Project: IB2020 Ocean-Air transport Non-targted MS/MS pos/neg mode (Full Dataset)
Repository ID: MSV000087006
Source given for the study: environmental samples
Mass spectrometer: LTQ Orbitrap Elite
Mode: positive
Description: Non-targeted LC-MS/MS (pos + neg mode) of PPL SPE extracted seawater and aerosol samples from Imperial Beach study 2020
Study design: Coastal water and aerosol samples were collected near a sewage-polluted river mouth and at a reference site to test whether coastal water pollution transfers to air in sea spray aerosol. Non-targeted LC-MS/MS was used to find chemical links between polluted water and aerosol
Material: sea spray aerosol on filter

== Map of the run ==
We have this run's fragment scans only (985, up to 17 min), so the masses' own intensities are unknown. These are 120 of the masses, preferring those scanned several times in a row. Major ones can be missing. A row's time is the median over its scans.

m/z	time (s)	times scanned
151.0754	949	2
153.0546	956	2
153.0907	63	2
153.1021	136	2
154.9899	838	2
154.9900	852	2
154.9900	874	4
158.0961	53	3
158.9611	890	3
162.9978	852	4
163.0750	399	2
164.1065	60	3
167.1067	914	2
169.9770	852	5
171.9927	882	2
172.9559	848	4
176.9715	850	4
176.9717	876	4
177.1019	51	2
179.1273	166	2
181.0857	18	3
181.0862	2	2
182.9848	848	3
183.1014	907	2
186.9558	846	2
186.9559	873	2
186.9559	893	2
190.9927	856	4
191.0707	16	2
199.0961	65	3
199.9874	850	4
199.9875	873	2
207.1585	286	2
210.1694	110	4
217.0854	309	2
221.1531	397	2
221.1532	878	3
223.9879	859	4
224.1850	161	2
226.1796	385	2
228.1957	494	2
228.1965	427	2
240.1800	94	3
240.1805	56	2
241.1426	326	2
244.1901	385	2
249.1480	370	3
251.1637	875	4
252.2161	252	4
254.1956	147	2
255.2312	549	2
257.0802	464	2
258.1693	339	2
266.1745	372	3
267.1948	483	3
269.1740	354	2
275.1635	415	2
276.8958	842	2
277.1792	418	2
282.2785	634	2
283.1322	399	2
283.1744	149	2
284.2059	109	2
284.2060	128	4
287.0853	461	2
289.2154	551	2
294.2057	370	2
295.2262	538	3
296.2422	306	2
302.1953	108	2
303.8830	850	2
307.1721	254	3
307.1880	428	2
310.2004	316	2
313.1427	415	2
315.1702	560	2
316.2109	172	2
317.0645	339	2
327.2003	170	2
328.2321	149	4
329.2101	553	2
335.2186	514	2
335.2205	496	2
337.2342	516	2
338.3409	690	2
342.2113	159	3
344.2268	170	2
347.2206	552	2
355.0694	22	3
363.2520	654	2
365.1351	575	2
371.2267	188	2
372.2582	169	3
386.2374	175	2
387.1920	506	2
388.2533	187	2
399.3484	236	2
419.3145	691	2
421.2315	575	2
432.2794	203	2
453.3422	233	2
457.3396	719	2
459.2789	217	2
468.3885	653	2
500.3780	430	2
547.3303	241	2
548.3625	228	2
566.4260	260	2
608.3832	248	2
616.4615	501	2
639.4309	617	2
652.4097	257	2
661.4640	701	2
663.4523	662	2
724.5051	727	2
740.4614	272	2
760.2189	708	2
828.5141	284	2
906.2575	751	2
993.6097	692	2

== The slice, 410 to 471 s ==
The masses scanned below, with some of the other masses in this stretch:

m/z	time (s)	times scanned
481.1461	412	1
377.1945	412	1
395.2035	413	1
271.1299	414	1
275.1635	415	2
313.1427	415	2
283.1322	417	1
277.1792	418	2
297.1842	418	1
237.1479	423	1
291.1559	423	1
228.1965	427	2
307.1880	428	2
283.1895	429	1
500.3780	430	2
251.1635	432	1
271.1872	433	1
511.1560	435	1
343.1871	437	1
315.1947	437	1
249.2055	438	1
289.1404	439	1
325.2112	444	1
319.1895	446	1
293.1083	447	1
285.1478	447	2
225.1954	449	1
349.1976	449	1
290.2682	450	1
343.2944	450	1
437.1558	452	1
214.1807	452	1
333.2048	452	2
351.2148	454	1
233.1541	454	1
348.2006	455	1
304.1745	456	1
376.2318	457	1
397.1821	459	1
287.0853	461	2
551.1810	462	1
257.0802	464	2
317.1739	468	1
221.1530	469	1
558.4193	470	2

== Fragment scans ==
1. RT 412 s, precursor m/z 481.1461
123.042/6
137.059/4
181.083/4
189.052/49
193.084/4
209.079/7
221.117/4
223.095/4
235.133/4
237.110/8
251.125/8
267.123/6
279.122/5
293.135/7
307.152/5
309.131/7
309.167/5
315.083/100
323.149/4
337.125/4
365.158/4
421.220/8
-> Likely formula C24H26O9 ([M+Na]+, ion C24H26NaO9+). Confidence 0.88.
Ranked candidates for C24H26O9 [M+Na]+: COc1cc(C(C)=O)ccc1OC1OC(COC(=O)C=Cc2ccccc2)C(O)C(O)C1O: 0.11 | none of these: 0.89
Fragment ions: 123.042: C5H8NaO2+ | 137.059: C8H9O2+ | 181.083: C8H14NaO3+ | 189.052: C9H10NaO3+ | 209.079: C9H14NaO4+ | 221.117: C13H17O3+ | 223.095: C12H15O4+ | 235.133: C14H19O3+ | 237.110: C11H18NaO4+ | 251.125: C12H20NaO4+ | 267.123: C14H19O5+ | 279.122: C15H19O5+ | 307.152: C17H23O5+ | 315.083: C15H16NaO6+ | 323.149: C17H23O6+

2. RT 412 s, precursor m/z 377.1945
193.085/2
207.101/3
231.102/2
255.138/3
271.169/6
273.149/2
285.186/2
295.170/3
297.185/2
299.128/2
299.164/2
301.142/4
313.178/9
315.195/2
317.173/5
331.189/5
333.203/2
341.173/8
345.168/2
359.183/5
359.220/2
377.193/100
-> Tentative composition C21H29O6+. Confidence 0.70.
Fragment ions: 193.085: C11H13O3+ | 207.101: C12H15O3+ | 255.138: C17H19O2+ | 271.169: C18H23O2+ | 273.149: C17H21O3+ | 299.164: C19H23O3+ (loss of C2H6O3) | 301.142: C18H21O4+ (loss of C3H8O2) | 313.178: C20H25O3+ (loss of CH2O2 + H2O) | 315.195: C20H27O3+ (loss of CH2O3) | 331.189: C20H27O4+ (loss of CH2O2) | 341.173: C21H25O4+ (loss of 2 H2O) | 345.168: C20H25O5+ (loss of CH4O) | 377.193: precursor

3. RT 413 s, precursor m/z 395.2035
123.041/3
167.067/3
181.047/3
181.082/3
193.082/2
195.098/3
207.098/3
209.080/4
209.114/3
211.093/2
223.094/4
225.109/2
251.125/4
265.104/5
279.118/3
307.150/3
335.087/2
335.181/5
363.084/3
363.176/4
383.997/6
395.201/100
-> Tentative composition C19H32NaO7+. Another ion of the same compound would help confirm this. Confidence 0.69.
Fragment ions: 123.041: C5H8NaO2+ | 167.067: C7H12NaO3+ | 181.047: C7H10NaO4+ | 181.082: C8H14NaO3+ | 193.082: C9H14NaO3+ | 195.098: C9H16NaO3+ | 207.098: C10H16NaO3+ | 209.080: C11H13O4+ | 209.114: C10H18NaO3+ | 211.093: C9H16NaO4+ | 223.094: C10H16NaO4+ | 225.109: C10H18NaO4+ | 251.125: C12H20NaO4+ | 265.104: C12H18NaO5+ | 307.150: C15H24NaO5+ (loss of C4H8O2) | 335.181: C17H28NaO5+ (loss of C2H4O2) | 363.176: C18H28NaO6+ (loss of CH4O) | 395.201: precursor

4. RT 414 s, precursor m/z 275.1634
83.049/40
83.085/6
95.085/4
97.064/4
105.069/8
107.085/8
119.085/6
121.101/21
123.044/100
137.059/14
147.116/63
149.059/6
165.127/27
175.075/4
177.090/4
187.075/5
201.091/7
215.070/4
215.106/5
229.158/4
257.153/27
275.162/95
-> The ion is C17H23O3+. Confidence 1.00.
Fragment ions: 83.049: C5H7O+ | 83.085: C6H11+ | 95.085: C7H11+ | 105.069: C8H9+ | 107.085: C8H11+ | 119.085: C9H11+ | 121.101: C9H13+ | 123.044: C7H7O2+ | 137.059: C8H9O2+ | 147.116: C11H15+ | 149.059: C9H9O2+ | 165.127: C11H17O+ | 187.075: C12H11O2+ (loss of C5H12O) | 201.091: C13H13O2+ (loss of C4H10O) | 215.106: C14H15O2+ (loss of C3H8O) | 229.158: C16H21O+ (loss of CH2O2) | 257.153: C17H21O2+ (loss of H2O) | 275.162: precursor

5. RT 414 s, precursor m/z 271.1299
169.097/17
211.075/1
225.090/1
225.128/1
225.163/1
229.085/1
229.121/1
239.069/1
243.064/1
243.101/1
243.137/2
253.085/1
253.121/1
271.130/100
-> The ion is C15H20NaO3+. Another ion of the same compound would help confirm this.

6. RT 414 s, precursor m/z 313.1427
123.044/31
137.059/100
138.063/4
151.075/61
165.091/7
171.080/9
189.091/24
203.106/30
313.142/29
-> The ion is C19H21O4+. Confidence 1.00.
Fragment ions: 123.044: C7H7O2+ | 137.059: C8H9O2+ | 151.075: C9H11O2+ | 165.091: C10H13O2+ | 171.080: C12H11O+ | 189.091: C12H13O2+ | 203.106: C13H15O2+ | 313.142: precursor

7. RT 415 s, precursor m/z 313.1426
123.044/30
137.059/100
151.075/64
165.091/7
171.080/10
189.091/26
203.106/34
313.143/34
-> The ion is C19H21O4+. Confidence 1.00.
Fragment ions: 123.044: C7H7O2+ | 137.059: C8H9O2+ | 151.075: C9H11O2+ | 165.091: C10H13O2+ | 171.080: C12H11O+ | 189.091: C12H13O2+ | 203.106: C13H15O2+ | 313.143: precursor

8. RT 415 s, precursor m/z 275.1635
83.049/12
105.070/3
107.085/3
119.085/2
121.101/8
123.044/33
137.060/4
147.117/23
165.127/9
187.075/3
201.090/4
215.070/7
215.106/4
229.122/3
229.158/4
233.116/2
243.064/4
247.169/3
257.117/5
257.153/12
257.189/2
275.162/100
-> The ion is C17H23O3+. Confidence 1.00.
Fragment ions: 83.049: C5H7O+ | 105.070: C8H9+ | 107.085: C8H11+ | 119.085: C9H11+ | 121.101: C9H13+ | 123.044: C7H7O2+ | 137.060: C8H9O2+ | 147.117: C11H15+ | 165.127: C11H17O+ | 187.075: C12H11O2+ (loss of C5H12O) | 201.090: C13H13O2+ (loss of C4H10O) | 215.106: C14H15O2+ (loss of C3H8O) | 229.122: C15H17O2+ (loss of C2H6O) | 229.158: C16H21O+ (loss of CH2O2) | 233.116: C14H17O3+ (loss of C3H6) | 247.169: C16H23O2+ (loss of CO) | 257.153: C17H21O2+ (loss of H2O) | 275.162: precursor

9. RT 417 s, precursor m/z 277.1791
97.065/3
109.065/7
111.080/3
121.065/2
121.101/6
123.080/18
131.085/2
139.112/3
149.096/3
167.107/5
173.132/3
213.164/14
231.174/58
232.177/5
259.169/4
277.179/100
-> Tentatively 13-Keto-8(14)-Podocarpen-18-oic acid, CC1(C(=O)O)CCCC2(C)C3CCC(=O)C=C3CCC12 (C17H24O3, [M+H]+). Confidence 0.60.
Ranked candidates for C17H24O3 [M+H]+: 13-Keto-8(14)-Podocarpen-18-oic acid, CC1(C(=O)O)CCCC2(C)C3CCC(=O)C=C3CCC12: 0.60 | CC1(C(=O)O)CCC2C(CCC3=CC(=O)CCC32C)C1: 0.04 | CC(C)=C1CC(C)(C(=O)O)C23CCCC12CC(=O)CC3: 0.03 | none of these: 0.33
Fragment ions: 97.065: C6H9O+ | 109.065: C7H9O+ | 111.080: C7H11O+ | 121.101: C9H13+ | 123.080: C8H11O+ | 139.112: C9H15O+ | 149.096: C10H13O+ | 167.107: C10H15O2+ | 173.132: C13H17+ | 213.164: C16H21+ (loss of CH2O2 + H2O) | 231.174: C16H23O+ (loss of CH2O2) | 259.169: C17H23O2+ (loss of H2O) | 277.179: precursor

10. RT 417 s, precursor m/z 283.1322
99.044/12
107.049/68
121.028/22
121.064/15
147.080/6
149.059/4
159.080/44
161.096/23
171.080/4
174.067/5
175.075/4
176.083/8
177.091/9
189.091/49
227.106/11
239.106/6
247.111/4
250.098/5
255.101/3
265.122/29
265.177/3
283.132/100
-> The ion is C18H19O3+. Confidence 1.00.
Fragment ions: 99.044: C5H7O2+ | 107.049: C7H7O+ | 121.028: C7H5O2+ | 121.064: C8H9O+ | 147.080: C10H11O+ | 149.059: C9H9O2+ | 159.080: C11H11O+ | 161.096: C11H13O+ | 171.080: C12H11O+ | 175.075: C11H11O2+ | 176.083: C11H12O2+• | 177.091: C11H13O2+ | 189.091: C12H13O2+ (loss of C6H6O) | 227.106: C15H15O2+ (loss of C3H4O) | 239.106: C16H15O2+ (loss of C2H4O) | 247.111: C18H15O+ (loss of 2 H2O) | 255.101: C16H15O3+ (loss of C2H4) | 265.122: C18H17O2+ (loss of H2O) | 283.132: precursor

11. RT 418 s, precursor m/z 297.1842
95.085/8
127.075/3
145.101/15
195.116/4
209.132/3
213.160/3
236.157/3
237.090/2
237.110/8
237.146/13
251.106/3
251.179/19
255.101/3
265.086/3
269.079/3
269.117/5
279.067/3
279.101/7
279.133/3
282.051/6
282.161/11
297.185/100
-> The ion is C20H25O2+. Confidence 0.99.
Fragment ions: 95.085: C7H11+ | 127.075: C7H11O2+ | 145.101: C11H13+ | 195.116: C15H15+ | 209.132: C16H17+ (loss of C4H8O2) | 251.179: C19H23+ (loss of CH2O2) | 282.161: C19H22O2+• | 297.185: precursor

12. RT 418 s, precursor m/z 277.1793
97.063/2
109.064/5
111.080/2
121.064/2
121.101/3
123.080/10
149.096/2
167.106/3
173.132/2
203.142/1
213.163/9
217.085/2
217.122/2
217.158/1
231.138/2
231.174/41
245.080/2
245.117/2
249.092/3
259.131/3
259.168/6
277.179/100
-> Likely formula C17H24O3 ([M+H]+, ion C17H25O3+). Confidence 0.95.
Ranked candidates for C17H24O3 [M+H]+: 13-Keto-8(14)-Podocarpen-18-oic acid, CC1(C(=O)O)CCCC2(C)C3CCC(=O)C=C3CCC12: 0.43 | none of these: 0.57
Fragment ions: 109.064: C7H9O+ | 111.080: C7H11O+ | 121.064: C8H9O+ | 121.101: C9H13+ | 123.080: C8H11O+ | 149.096: C10H13O+ | 167.106: C10H15O2+ | 173.132: C13H17+ | 213.163: C16H21+ (loss of CH2O2 + H2O) | 217.122: C14H17O2+ (loss of C3H8O) | 231.138: C15H19O2+ (loss of C2H6O) | 231.174: C16H23O+ (loss of CH2O2) | 259.168: C17H23O2+ (loss of H2O) | 277.179: precursor

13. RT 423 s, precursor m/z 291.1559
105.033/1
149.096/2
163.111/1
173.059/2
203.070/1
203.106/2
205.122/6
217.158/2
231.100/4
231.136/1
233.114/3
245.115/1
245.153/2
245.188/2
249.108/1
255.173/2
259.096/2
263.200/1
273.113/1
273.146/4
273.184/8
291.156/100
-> Tentative composition C15H24NaO4+. May be an in-source fragment. Confidence 0.56.
Fragment ions: 105.033: C7H5O+ | 149.096: C10H13O+ | 163.111: C11H15O+ | 203.106: C13H15O2+ | 205.122: C13H17O2+ | 217.158: C15H21O+ | 231.136: C13H20NaO2+ (loss of C2H4O2) | 233.114: C12H18NaO3+ (loss of C3H6O) | 249.108: C12H18NaO4+ (loss of C3H6) | 273.146: C15H22NaO3+ (loss of H2O) | 291.156: precursor

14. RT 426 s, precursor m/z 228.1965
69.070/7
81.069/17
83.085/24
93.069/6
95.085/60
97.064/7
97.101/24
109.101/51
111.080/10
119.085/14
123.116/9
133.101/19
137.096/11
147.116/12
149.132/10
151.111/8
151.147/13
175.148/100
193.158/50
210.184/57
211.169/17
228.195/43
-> Low-mass fragments fit 151.147 C11H19+, 123.116 C9H15+, 111.080 C7H11O+, 109.101 C8H13+, 97.101 C7H13+, 97.064 C6H9O+, 95.085 C7H11+, 83.085 C6H11+, 81.069 C6H9+, 69.070 C5H9+. Formula: undetermined. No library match.

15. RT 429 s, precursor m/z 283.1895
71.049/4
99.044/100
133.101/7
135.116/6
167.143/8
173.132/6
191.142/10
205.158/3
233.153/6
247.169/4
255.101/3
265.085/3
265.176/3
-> Likely formula C16H26O4 ([M+H]+, ion C16H27O4+). Confidence 0.87.
Fragment ions: 71.049: C4H7O+ | 99.044: C5H7O2+ | 133.101: C10H13+ | 135.116: C10H15+ | 167.143: C11H19O+ | 173.132: C13H17+ | 191.142: C13H19O+ (loss of C3H8O3) | 233.153: C15H21O2+

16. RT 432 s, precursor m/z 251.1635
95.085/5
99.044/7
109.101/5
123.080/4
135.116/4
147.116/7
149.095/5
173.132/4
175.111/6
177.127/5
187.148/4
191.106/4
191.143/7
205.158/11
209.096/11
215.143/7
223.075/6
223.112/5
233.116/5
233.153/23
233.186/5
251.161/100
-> Neutral losses: H2O to 233.153, 2 H2O to 215.143, CH2O2 to 205.158, C2H4O2 to 191.143. Low-mass fragments fit 173.132 C13H17+, 149.095 C10H13O+, 147.116 C11H15+, 135.116 C10H15+, 123.080 C8H11O+, 109.101 C8H13+, 99.044 C5H7O2+, 95.085 C7H11+. Formula: undetermined. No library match.

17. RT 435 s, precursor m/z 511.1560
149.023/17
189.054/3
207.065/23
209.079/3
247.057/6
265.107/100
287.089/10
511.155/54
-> Likely formula C25H28O10 ([M+Na]+, ion C25H28NaO10+). Confidence 0.94.
Ranked candidates for C25H28O10 [M+Na]+: CC(O)COC(=O)c1ccc(C(=O)OCC(C)OC(=O)c2ccc(C(=O)OCC(C)O)cc2)cc1: 0.25 | CC(O)COC(=O)c1ccccc1C(=O)OCC(C)OC(=O)c1ccccc1C(=O)OCC(C)O (in silico): 0.06 | none of these: 0.69
Fragment ions: 149.023: C8H5O3+ | 207.065: C11H11O4+ | 247.057: C11H12NaO5+ | 265.107: C14H17O5+ | 287.089: C14H16NaO5+ | 511.155: precursor

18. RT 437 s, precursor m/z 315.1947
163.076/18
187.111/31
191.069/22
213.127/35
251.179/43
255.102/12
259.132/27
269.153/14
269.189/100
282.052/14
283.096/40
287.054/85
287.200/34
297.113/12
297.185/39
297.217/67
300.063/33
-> The ion is C20H27O3+. Confidence 0.99.
Fragment ions: 163.076: C10H11O2+ | 187.111: C13H15O+ | 191.069: C11H11O3+ | 213.127: C15H17O+ | 251.179: C19H23+ (loss of CH2O2 + H2O) | 259.132: C16H19O3+ (loss of C4H8) | 269.153: C18H21O2+ (loss of C2H6O) | 269.189: C19H25O+ (loss of CH2O2) | 287.200: C19H27O2+ (loss of CO)

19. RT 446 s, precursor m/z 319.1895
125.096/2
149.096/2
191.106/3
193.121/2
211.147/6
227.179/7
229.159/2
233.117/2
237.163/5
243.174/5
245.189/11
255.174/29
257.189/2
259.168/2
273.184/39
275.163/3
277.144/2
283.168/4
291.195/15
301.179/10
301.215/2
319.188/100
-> The ion is C19H27O4+. Confidence 1.00.
Fragment ions: 125.096: C8H13O+ | 149.096: C10H13O+ | 191.106: C12H15O2+ | 193.121: C12H17O2+ | 211.147: C16H19+ | 227.179: C17H23+ (loss of C2H4O4) | 229.159: C16H21O+ (loss of C3H6O3) | 233.117: C14H17O3+ (loss of C5H10O) | 237.163: C18H21+ | 243.174: C17H23O+ (loss of C2H4O3) | 245.189: C17H25O+ (loss of C2H2O3) | 255.174: C18H23O+ (loss of CH2O2 + H2O) | 257.189: C18H25O+ (loss of CH2O3) | 259.168: C17H23O2+ (loss of C2H4O2) | 273.184: C18H25O2+ (loss of CH2O2) | 275.163: C17H23O3+ (loss of C2H4O) | 277.144: C16H21O4+ (loss of C3H6) | 283.168: C19H23O2+ (loss of 2 H2O) | 291.195: C18H27O3+ (loss of CO) | 301.179: C19H25O3+ (loss of H2O) | 319.188: precursor

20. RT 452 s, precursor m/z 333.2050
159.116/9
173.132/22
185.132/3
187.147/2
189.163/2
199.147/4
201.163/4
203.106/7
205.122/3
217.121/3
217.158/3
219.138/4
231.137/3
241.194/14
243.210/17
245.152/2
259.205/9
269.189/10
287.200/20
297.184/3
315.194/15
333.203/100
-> The ion is C20H29O4+. Confidence 1.00.
Fragment ions: 159.116: C12H15+ | 173.132: C13H17+ | 185.132: C14H17+ | 187.147: C14H19+ | 189.163: C14H21+ | 199.147: C15H19+ | 201.163: C15H21+ | 203.106: C13H15O2+ | 205.122: C13H17O2+ | 217.121: C14H17O2+ | 217.158: C15H21O+ | 219.138: C14H19O2+ | 231.137: C15H19O2+ | 241.194: C18H25+ (loss of C2H4O4) | 243.210: C18H27+ (loss of C2H2O4) | 245.152: C16H21O2+ (loss of C4H8O2) | 259.205: C18H27O+ (loss of C2H2O3) | 269.189: C19H25O+ (loss of CH2O2 + H2O) | 287.200: C19H27O2+ (loss of CH2O2) | 297.184: C20H25O2+ (loss of 2 H2O) | 315.194: C20H27O3+ (loss of H2O) | 333.203: precursor

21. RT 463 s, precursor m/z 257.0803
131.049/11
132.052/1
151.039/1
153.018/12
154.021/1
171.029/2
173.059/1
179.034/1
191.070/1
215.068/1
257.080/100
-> C15H12O4, seen as [M+H]+. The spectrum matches Pinocembrin, O=C1CC(c2ccccc2)Oc2cc(O)cc(O)c21 (MSI level 2). Class: Phenylpropanoids and polyketides > Flavonoids.
Fragment ions: 131.049: C9H7O+ | 151.039: C8H7O3+ | 153.018: C7H5O4+ | 173.059: C11H9O2+ (loss of C4H4O2) | 179.034: C9H7O4+ from *C1CC(=O)c2c(O)cc(O)cc2O1 | 191.070: C11H11O3+ (loss of C4H2O) | 257.080: precursor

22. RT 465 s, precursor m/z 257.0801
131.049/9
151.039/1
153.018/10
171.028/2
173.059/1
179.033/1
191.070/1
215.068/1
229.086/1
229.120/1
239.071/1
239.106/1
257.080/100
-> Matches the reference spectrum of Pinocembrin. Formula C15H12O4, ion [M+H]+, structure O=C1CC(c2ccccc2)Oc2cc(O)cc(O)c21. Class: Flavonoids.
Fragment ions: 131.049: C9H7O+ | 151.039: C8H7O3+ | 153.018: C7H5O4+ | 173.059: C11H9O2+ (loss of C4H4O2) | 179.033: C9H7O4+ from *C1CC(=O)c2c(O)cc(O)cc2O1 | 191.070: C11H11O3+ (loss of C4H2O) | 257.080: precursor

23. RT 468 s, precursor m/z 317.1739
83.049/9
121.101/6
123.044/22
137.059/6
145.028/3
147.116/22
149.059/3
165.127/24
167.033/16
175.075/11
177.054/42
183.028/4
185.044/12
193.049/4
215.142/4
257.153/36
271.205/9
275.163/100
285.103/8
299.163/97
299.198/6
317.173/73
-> Likely formula C19H24O4 ([M+H]+, ion C19H25O4+). Confidence 0.86.
Fragment ions: 83.049: C5H7O+ | 121.101: C9H13+ | 123.044: C7H7O2+ | 137.059: C8H9O2+ | 147.116: C11H15+ | 165.127: C11H17O+ | 167.033: C8H7O4+ | 175.075: C11H11O2+ | 177.054: C10H9O3+ | 257.153: C17H21O2+ (loss of C2H4O2) | 275.163: C17H23O3+ (loss of C2H2O) | 299.163: C19H23O3+ (loss of H2O) | 317.173: precursor

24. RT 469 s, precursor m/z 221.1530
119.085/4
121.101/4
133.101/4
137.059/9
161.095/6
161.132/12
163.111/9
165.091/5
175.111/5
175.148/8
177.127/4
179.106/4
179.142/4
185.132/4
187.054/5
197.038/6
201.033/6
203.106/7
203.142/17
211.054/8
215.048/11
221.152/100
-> The ion is C14H21O2+. Confidence 1.00.
Fragment ions: 119.085: C9H11+ | 121.101: C9H13+ | 133.101: C10H13+ (loss of C4H8O2) | 137.059: C8H9O2+ (loss of C6H12) | 161.095: C11H13O+ (loss of C3H8O) | 161.132: C12H17+ (loss of C2H4O2) | 163.111: C11H15O+ (loss of C3H6O) | 165.091: C10H13O2+ (loss of C4H8) | 175.111: C12H15O+ (loss of C2H6O) | 175.148: C13H19+ (loss of CH2O2) | 177.127: C12H17O+ (loss of C2H4O) | 179.106: C11H15O2+ (loss of C3H6) | 179.142: C12H19O+ (loss of C2H2O) | 185.132: C14H17+ (loss of 2 H2O) | 203.142: C14H19O+ (loss of H2O) | 221.152: precursor

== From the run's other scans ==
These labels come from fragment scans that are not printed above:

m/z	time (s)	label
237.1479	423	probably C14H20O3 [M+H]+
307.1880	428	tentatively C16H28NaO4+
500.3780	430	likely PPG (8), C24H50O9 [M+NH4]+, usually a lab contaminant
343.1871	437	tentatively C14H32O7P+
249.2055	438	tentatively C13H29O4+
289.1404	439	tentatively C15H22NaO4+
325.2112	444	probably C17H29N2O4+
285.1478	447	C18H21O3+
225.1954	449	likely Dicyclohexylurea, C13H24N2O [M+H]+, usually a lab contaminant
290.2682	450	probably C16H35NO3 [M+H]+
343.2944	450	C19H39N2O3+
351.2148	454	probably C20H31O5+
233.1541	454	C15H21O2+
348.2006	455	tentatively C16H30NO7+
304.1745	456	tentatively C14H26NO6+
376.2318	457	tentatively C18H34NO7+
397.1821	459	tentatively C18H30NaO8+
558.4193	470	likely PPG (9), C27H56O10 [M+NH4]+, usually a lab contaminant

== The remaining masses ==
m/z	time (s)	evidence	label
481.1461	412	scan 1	probably C24H26O9 [M+Na]+
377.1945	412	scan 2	tentatively C21H29O6+
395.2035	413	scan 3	tentatively C19H32NaO7+
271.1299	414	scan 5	probably C15H20NaO3+
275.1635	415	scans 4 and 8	C17H23O3+
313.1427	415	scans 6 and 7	C19H21O4+
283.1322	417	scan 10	C18H19O3+
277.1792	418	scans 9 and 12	tentatively 13-Keto-8(14)-Podocarpen-18-oic acid, C17H24O3 [M+H]+
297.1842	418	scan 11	C20H25O2+
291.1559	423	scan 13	tentatively C15H24NaO4+
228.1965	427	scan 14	not assigned
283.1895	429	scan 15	probably C16H26O4 [M+H]+
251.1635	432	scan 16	not assigned
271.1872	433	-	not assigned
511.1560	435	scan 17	probably C25H28O10 [M+Na]+
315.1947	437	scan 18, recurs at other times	C20H27O3+ (perhaps background, or a peak's tail)
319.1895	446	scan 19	C19H27O4+
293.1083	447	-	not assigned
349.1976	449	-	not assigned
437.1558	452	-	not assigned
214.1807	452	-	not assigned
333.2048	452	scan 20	C20H29O4+
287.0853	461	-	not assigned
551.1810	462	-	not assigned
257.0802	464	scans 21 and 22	putatively Pinocembrin, C15H12O4 [M+H]+
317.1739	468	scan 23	probably C19H24O4 [M+H]+
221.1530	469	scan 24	C14H21O2+